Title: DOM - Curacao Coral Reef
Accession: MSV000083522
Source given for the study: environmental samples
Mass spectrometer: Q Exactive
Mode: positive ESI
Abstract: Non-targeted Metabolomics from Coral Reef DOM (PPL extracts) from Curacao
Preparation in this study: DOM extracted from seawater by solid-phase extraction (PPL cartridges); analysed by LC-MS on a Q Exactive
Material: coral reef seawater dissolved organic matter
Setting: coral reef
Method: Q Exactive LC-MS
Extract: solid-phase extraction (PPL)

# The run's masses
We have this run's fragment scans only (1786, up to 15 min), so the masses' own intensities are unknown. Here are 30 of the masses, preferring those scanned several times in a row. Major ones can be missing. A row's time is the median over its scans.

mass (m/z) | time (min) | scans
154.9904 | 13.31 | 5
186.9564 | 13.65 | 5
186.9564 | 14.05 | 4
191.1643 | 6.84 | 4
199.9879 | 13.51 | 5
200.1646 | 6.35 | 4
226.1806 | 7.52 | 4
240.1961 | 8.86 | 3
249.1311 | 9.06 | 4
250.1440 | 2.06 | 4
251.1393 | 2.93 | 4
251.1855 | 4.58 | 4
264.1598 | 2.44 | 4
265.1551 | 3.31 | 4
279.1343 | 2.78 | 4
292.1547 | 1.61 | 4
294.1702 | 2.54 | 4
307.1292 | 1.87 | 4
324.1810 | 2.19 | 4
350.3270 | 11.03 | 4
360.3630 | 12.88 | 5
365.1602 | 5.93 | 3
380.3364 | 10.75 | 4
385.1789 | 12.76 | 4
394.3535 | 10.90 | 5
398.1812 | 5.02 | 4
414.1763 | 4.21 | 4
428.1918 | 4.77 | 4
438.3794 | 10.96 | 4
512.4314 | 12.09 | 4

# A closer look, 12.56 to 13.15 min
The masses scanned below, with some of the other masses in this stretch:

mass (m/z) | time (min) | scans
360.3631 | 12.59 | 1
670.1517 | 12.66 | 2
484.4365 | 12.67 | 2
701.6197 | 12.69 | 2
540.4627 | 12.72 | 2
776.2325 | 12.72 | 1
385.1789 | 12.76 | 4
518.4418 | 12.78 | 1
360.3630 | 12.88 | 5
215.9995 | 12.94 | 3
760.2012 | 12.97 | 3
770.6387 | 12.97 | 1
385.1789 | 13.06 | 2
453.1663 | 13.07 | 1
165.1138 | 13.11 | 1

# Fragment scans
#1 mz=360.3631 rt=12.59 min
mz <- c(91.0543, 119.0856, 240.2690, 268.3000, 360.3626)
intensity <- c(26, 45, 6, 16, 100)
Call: Ion formula C25H46N+; adduct and structure open. Class: Benzene and substituted derivatives.
Annotated peaks:
91.0543 C7H7+
119.0856 C9H11+
240.2690 C16H34N+
268.3000 C18H38N+
360.3626 C25H46N+ (precursor)

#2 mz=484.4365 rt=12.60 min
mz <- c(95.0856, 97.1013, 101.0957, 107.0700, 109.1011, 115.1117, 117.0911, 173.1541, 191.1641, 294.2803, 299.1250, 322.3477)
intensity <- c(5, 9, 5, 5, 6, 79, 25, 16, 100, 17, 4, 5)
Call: Ion formula probably C29H58NO4+.
Annotated peaks:
95.0856 C7H11+
97.1013 C7H13+
101.0957 C6H13O+
107.0700 C4H11O3+
109.1011 C8H13+
115.1117 C7H15O+
117.0911 C6H13O2+
173.1541 C10H21O2+
191.1641 C10H23O3+
294.2803 C19H36NO+
322.3477 C22H44N+

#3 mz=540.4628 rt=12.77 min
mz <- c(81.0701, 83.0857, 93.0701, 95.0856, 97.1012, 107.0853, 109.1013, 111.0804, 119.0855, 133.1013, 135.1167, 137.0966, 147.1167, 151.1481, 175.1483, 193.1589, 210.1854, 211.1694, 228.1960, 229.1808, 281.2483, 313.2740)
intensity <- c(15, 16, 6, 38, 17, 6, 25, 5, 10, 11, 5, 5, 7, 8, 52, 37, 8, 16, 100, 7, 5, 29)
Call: Ion formula probably C32H62NO5+.
Annotated peaks:
81.0701 C6H9+
83.0857 C6H11+
93.0701 C7H9+
95.0856 C7H11+
97.1012 C7H13+
107.0853 C8H11+
109.1013 C8H13+
111.0804 C7H11O+
119.0855 C9H11+
133.1013 C10H13+
135.1167 C10H15+
137.0966 C9H13O+
147.1167 C11H15+
151.1481 C11H19+
175.1483 C13H19+
193.1589 C13H21O+
210.1854 C13H24NO+
211.1694 C13H23O2+
228.1960 C13H26NO2+
229.1808 C13H25O3+
281.2483 C18H33O2+
313.2740 C19H37O3+

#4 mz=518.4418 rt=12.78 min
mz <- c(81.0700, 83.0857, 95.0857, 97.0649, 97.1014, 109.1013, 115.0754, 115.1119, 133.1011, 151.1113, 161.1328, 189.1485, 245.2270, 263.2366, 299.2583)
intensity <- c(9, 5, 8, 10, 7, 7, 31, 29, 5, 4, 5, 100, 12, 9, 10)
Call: Ion C29H60NO6+, likely [M+NH4]+ of C29H56O6; structure open. Class: Fatty Acyls.
Annotated peaks:
81.0700 C6H9+
83.0857 C6H11+
95.0857 C7H11+
97.0649 C6H9O+
97.1014 C7H13+
109.1013 C8H13+
115.0754 C6H11O2+
115.1119 C7H15O+
133.1011 C10H13+
151.1113 C10H15O+
161.1328 C12H17+
189.1485 C10H21O3+
245.2270 C18H29+
263.2366 C18H31O+
299.2583 C18H35O3+

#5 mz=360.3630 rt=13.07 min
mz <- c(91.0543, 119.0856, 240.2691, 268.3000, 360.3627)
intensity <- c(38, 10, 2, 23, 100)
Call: [M]+ of C25H46N: Cetalkonium, CCCCCCCCCCCCCCCC[N+](C)(C)Cc1ccccc1, or an isomer much like it. Class: Benzene and substituted derivatives.
Annotated peaks:
91.0543 C7H7+
119.0856 C9H11+
240.2691 C16H34N+
268.3000 C18H38N+
360.3627 C25H46N+ (precursor)

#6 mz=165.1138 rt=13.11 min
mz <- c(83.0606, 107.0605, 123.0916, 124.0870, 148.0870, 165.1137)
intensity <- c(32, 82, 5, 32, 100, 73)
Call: Ion formula C8H13N4+; adduct and structure open.
Annotated peaks:
83.0606 C4H7N2+
107.0605 C6H7N2+
123.0916 C7H11N2+
124.0870 C6H10N3+
148.0870 C8H10N3+
165.1137 C8H13N4+ (precursor)

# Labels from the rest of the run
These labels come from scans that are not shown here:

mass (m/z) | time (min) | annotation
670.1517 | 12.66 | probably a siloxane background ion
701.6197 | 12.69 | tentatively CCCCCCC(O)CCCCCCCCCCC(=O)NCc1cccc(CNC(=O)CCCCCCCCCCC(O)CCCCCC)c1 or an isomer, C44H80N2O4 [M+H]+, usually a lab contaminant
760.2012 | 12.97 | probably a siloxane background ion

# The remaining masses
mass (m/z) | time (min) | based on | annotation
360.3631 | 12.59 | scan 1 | C25H46N+
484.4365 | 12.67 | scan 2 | tentatively C29H58NO4+
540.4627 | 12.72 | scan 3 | tentatively C32H62NO5+
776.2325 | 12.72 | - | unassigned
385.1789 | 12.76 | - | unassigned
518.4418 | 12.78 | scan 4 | probably C29H56O6 [M+NH4]+
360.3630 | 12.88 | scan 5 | Cetalkonium or an isomer, C25H46N [M]+, usually a lab contaminant
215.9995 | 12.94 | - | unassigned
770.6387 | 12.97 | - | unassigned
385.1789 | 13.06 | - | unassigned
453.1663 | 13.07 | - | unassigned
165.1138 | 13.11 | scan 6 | C8H13N4+